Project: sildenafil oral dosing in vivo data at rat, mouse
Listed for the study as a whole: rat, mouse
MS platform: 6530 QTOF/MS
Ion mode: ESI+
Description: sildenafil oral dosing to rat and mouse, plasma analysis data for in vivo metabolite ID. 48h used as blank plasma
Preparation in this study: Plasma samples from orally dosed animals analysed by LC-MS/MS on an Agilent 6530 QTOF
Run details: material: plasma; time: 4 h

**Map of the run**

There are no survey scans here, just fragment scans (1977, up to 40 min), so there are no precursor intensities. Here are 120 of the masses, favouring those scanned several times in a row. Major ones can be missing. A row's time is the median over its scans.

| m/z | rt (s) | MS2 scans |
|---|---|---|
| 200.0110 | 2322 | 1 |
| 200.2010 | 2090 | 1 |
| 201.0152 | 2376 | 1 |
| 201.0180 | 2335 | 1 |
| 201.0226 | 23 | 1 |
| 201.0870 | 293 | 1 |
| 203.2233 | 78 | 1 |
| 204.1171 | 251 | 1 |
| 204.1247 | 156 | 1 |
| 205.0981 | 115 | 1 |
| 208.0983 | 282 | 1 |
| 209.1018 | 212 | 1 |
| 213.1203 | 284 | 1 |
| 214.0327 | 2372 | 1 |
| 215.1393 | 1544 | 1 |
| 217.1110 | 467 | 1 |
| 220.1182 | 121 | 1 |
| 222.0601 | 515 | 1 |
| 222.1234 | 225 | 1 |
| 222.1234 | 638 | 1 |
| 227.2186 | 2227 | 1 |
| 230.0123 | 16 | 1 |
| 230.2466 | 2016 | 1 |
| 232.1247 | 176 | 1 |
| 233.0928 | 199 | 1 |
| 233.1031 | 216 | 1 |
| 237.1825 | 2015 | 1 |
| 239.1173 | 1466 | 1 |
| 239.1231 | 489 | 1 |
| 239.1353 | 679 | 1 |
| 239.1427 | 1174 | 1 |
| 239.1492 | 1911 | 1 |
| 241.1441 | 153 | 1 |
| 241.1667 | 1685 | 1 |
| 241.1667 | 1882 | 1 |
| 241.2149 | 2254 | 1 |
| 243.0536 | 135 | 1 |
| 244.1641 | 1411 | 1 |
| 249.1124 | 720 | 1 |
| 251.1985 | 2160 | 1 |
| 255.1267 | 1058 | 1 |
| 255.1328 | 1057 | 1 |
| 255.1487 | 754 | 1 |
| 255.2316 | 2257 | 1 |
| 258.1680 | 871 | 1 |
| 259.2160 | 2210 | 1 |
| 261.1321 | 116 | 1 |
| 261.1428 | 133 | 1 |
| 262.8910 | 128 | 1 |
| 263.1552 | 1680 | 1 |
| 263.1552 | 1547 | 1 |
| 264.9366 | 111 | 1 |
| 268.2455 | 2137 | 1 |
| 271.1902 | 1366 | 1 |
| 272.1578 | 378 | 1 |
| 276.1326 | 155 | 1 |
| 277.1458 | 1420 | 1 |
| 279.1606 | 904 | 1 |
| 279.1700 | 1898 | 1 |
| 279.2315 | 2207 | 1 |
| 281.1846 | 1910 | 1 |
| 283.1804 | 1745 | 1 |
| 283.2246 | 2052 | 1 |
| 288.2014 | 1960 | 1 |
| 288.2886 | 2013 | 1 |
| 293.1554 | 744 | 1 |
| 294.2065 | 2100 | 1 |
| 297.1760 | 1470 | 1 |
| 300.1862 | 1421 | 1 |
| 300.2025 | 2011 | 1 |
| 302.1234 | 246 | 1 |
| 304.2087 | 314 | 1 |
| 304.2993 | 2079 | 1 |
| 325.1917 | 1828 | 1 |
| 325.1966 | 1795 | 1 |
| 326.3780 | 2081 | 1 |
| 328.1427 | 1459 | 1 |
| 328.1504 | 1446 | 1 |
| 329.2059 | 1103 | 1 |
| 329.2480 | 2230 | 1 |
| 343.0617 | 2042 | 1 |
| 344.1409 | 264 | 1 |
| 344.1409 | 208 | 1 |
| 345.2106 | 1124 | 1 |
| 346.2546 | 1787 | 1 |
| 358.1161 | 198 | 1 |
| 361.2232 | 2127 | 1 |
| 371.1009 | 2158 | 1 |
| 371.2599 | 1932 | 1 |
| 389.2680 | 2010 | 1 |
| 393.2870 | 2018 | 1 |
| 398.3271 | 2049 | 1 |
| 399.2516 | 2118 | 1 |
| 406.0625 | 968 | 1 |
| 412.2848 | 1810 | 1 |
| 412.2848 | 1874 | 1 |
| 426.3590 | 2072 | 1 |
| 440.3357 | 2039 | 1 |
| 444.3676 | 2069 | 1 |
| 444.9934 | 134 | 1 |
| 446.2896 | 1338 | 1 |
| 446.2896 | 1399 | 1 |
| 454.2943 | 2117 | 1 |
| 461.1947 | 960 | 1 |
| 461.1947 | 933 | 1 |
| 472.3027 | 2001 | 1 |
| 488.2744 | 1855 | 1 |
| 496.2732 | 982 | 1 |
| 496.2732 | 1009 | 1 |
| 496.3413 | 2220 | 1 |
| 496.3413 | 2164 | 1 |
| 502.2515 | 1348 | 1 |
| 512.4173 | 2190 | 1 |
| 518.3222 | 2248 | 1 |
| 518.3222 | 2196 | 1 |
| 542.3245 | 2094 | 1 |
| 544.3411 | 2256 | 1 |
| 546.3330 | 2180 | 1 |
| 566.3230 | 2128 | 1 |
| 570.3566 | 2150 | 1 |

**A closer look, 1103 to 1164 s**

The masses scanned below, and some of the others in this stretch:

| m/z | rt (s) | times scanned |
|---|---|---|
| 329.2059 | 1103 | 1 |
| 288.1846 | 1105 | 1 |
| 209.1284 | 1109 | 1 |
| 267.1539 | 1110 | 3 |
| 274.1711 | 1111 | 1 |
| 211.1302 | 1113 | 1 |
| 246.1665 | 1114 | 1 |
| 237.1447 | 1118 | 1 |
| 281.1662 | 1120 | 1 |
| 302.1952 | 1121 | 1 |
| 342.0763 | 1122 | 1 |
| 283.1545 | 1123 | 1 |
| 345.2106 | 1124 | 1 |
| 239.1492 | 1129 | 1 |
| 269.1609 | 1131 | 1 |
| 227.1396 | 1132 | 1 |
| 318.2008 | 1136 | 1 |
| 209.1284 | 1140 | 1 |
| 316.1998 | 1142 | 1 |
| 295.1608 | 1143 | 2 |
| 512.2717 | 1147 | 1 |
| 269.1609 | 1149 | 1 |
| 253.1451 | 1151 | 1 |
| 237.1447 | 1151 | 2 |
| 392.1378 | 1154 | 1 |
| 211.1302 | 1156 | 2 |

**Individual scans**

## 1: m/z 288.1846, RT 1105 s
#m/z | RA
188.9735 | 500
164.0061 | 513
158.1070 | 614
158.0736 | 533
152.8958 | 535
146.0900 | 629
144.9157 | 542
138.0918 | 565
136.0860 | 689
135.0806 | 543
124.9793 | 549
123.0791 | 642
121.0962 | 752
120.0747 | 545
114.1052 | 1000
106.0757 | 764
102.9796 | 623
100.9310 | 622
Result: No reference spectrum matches. Formula: undetermined. Low-mass fragments fit 121.0962 C4H13N2O2+.

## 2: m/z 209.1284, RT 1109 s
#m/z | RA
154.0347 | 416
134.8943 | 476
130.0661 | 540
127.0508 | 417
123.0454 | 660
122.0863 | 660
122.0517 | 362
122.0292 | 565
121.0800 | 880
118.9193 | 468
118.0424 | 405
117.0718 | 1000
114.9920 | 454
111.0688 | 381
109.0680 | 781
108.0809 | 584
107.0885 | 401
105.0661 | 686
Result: Tentative composition C11H17N2O2+. Some main peaks are unassigned, so the spectrum may be mixed.

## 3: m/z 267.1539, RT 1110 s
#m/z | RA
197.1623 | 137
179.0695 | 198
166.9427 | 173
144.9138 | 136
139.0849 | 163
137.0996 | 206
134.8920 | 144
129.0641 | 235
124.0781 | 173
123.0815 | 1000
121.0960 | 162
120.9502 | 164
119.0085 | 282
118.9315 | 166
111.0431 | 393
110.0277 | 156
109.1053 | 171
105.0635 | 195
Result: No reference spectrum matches. Formula: undetermined. Precursor loses C6H10O4 to 121.0960. Low-mass fragments fit 121.0960 C4H13N2O2+.

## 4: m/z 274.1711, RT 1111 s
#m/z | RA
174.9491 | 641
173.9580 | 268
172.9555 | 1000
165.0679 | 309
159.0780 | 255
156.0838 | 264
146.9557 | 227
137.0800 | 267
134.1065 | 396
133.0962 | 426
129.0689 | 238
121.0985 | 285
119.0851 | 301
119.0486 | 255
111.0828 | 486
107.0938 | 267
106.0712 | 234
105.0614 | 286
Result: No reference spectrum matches. Formula: undetermined. Low-mass fragments fit 133.0962 C5H13N2O2+.

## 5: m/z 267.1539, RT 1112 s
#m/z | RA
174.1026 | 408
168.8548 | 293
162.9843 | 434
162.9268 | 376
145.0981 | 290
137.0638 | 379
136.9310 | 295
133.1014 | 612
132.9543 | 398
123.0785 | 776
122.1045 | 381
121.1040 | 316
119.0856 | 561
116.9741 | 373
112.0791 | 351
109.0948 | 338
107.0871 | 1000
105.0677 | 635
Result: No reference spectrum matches. Formula: undetermined. Low-mass fragments fit 133.1014 C10H13+, 119.0856 C9H11+.

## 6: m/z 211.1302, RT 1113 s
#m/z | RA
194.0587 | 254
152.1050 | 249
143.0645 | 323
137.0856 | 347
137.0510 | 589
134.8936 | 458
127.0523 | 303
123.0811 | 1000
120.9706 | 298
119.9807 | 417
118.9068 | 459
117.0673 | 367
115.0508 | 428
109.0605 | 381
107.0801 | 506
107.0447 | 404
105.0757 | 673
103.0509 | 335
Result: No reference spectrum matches. Formula: undetermined.

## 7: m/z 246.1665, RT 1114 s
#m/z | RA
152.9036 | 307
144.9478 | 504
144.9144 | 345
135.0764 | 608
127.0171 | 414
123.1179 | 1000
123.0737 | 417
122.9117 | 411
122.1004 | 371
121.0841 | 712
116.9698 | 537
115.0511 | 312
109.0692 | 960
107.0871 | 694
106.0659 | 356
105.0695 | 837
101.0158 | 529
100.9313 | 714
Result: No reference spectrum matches. Formula: undetermined. Low-mass fragments fit 123.1179 C9H15+.

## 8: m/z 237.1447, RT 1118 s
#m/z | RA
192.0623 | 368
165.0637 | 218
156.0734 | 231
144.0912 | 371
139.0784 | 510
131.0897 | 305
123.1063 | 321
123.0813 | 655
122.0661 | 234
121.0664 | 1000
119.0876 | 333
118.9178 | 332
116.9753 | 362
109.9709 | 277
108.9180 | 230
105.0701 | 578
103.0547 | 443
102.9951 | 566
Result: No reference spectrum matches. Formula: undetermined.

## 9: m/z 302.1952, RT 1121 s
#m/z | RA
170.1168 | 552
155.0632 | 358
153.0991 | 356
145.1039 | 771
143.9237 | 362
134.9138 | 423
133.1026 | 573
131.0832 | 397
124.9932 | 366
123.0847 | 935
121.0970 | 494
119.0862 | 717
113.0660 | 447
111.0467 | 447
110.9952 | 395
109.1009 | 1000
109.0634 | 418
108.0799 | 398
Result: Tentative composition C15H28NO5+. Some main peaks are unassigned, so the spectrum may be mixed.

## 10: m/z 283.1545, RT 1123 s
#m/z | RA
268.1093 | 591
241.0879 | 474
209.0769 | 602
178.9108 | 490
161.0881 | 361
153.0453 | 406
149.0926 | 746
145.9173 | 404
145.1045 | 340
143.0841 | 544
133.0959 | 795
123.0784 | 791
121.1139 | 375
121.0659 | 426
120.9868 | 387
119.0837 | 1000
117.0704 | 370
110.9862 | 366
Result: Tentative composition C15H23O5+. Some main peaks are unassigned, so the spectrum may be mixed.

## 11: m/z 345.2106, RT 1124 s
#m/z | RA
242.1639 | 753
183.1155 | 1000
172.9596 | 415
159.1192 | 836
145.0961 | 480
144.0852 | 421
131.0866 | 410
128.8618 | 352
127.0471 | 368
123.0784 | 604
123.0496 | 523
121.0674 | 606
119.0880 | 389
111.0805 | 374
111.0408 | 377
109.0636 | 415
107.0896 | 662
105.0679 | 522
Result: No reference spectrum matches. Formula: undetermined. Low-mass fragments fit 145.0961 C6H13N2O2+, 131.0866 C10H11+.

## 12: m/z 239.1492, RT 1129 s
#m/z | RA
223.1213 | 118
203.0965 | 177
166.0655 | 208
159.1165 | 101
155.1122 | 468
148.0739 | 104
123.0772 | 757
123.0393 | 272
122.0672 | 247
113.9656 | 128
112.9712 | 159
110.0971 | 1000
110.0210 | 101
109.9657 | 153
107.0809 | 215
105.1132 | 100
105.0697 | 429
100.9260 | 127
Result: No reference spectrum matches. Formula: undetermined. Low-mass fragments fit 110.0971 C7H12N+, 107.0809 C3H11N2O2+, 105.1132 C3H13N4+.

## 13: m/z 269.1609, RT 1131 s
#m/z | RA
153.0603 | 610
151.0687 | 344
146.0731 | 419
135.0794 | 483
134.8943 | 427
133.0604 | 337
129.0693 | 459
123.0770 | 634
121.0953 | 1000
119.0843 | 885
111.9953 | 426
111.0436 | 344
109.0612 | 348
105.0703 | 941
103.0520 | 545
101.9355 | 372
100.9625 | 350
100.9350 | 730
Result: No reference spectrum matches. Formula: undetermined. Low-mass fragments fit 105.0703 C8H9+.

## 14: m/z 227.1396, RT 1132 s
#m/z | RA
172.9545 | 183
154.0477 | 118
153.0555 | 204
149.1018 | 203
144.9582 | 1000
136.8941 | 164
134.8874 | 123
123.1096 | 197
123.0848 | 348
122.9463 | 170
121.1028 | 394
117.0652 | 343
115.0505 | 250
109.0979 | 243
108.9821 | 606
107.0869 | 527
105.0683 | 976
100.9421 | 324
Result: Tentative composition C11H19N2O3+. This spectrum alone may not be enough to confirm it. Some main peaks are unassigned, so the spectrum may be mixed.

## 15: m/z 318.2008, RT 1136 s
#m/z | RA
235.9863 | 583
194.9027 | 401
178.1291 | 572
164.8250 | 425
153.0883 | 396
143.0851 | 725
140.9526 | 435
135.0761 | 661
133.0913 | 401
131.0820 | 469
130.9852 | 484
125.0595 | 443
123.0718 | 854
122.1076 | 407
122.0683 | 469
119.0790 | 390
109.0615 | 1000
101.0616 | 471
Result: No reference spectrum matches. Formula: undetermined. Low-mass fragments fit 143.0851 C11H11+.

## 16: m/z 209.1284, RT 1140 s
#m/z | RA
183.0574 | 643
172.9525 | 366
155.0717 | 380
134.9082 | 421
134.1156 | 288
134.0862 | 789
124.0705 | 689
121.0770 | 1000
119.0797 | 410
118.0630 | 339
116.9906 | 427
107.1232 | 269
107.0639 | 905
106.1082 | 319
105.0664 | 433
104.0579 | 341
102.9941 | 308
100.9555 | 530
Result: Tentative composition C11H17N2O2+. Some main peaks are unassigned, so the spectrum may be mixed.

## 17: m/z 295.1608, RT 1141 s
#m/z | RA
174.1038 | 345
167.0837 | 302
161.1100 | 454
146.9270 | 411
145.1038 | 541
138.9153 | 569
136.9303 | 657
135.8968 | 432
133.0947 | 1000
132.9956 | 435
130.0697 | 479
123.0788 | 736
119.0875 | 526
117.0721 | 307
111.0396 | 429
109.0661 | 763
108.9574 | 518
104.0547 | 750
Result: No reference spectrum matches. Formula: undetermined. Low-mass fragments fit 109.0661 C7H9O+.

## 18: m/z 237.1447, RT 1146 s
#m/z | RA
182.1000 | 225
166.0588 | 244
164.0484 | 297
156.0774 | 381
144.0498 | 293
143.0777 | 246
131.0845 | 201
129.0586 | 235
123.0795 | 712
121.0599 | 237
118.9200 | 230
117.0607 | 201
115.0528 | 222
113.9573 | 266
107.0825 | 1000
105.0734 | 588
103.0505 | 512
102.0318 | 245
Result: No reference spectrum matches. Formula: undetermined.

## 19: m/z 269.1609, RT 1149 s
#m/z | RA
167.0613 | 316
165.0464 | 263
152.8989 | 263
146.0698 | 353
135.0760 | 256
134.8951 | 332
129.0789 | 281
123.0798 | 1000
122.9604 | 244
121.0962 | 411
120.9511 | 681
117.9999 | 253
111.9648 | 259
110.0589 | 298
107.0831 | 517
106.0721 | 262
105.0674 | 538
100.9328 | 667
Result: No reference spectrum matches. Formula: undetermined. Low-mass fragments fit 121.0962 C4H13N2O2+.

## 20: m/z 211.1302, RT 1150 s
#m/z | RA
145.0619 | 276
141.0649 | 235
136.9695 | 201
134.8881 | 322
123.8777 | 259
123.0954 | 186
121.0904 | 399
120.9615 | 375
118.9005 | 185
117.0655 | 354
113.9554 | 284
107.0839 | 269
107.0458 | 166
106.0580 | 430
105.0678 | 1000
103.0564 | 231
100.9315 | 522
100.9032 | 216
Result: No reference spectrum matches. Formula: undetermined.

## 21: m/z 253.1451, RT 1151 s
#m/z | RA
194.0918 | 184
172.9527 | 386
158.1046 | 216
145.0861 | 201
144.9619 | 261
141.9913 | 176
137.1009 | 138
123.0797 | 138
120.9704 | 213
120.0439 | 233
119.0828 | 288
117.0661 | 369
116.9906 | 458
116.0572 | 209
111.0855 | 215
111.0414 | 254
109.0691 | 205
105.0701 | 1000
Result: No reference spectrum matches. Formula: undetermined. Low-mass fragments fit 105.0701 C8H9+.

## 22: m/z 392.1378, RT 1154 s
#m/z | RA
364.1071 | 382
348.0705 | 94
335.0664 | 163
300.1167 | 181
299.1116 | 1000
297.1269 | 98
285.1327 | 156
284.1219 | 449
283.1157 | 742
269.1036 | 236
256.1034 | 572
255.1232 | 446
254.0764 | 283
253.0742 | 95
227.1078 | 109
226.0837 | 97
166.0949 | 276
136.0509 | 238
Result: Tentative composition C17H22N5O4S+.
Peak formulas, by exact mass:
- 136.0509 C6H6N3O+
- 226.0837 C9H12N3O4+ (C8H10N2S lost)
- 253.0742 C10H13N4O2S+ (C7H9NO2 lost)
- 255.1232 C14H15N4O+ (C3H7NO3S lost)
- 256.1034 C9H14N5O4+ (C8H8S lost)
- 269.1036 C14H13N4O2+ (C3H9NO2S lost)
- 283.1157 C16H17N3S+•
- 284.1219 C16H18N3S+ (CH4N2O4 lost)
- 285.1327 C15H17N4O2+ (C2H5NO2S lost)
- 297.1269 C14H21N2O3S+ (C3HN3O lost)
- 299.1116 C15H15N4O3+ (C2H7NOS lost)
- 335.0664 C13H13N5O4S+•
- 364.1071 C15H18N5O4S+ (C2H4 lost)

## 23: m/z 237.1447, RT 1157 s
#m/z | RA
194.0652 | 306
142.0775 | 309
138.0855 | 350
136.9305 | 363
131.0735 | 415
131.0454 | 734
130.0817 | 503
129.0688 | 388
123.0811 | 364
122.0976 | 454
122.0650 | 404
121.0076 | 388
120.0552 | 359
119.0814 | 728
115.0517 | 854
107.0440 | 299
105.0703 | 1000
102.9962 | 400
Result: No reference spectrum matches. Formula: undetermined. Low-mass fragments fit 122.0976 C8H12N+.

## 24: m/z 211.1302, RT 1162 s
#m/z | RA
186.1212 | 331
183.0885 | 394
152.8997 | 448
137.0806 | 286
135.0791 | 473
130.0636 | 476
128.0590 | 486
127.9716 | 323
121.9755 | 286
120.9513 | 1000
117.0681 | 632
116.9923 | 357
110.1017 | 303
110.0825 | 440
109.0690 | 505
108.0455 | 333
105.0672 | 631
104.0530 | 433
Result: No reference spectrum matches. Formula: undetermined.

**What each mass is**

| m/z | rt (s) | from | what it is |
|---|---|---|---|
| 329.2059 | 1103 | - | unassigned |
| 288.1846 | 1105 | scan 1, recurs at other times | unassigned (perhaps background, or a peak's tail) |
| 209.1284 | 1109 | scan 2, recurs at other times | tentatively C11H17N2O2+ (the spectrum may be mixed) (perhaps background, or a peak's tail) |
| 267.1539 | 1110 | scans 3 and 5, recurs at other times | unassigned (perhaps background, or a peak's tail) |
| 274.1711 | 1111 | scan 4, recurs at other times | unassigned (perhaps background, or a peak's tail) |
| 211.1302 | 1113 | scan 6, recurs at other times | unassigned (perhaps background, or a peak's tail) |
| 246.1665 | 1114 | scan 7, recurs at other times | unassigned (perhaps background, or a peak's tail) |
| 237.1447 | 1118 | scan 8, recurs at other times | unassigned (perhaps background, or a peak's tail) |
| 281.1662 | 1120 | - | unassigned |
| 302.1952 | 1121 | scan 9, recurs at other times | tentatively C15H28NO5+ (the spectrum may be mixed) (perhaps background, or a peak's tail) |
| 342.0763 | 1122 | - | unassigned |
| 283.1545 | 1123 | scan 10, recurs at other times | tentatively C15H23O5+ (the spectrum may be mixed) (perhaps background, or a peak's tail) |
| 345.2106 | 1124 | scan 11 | unassigned |
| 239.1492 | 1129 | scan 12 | unassigned |
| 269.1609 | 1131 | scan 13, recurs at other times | unassigned (perhaps background, or a peak's tail) |
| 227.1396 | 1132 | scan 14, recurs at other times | tentatively C11H19N2O3+ (the spectrum may be mixed) (perhaps background, or a peak's tail) |
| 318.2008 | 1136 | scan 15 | unassigned |
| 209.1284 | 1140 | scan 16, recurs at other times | tentatively C11H17N2O2+ (the spectrum may be mixed) (perhaps background, or a peak's tail) |
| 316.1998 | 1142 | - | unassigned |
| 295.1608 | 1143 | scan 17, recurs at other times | unassigned (perhaps background, or a peak's tail) |
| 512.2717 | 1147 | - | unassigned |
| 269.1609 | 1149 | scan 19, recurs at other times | unassigned (perhaps background, or a peak's tail) |
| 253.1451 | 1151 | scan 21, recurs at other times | unassigned (perhaps background, or a peak's tail) |
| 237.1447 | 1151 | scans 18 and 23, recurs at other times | unassigned (perhaps background, or a peak's tail) |
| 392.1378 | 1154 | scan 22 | tentatively C17H22N5O4S+ |
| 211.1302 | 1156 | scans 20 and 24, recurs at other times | unassigned (perhaps background, or a peak's tail) |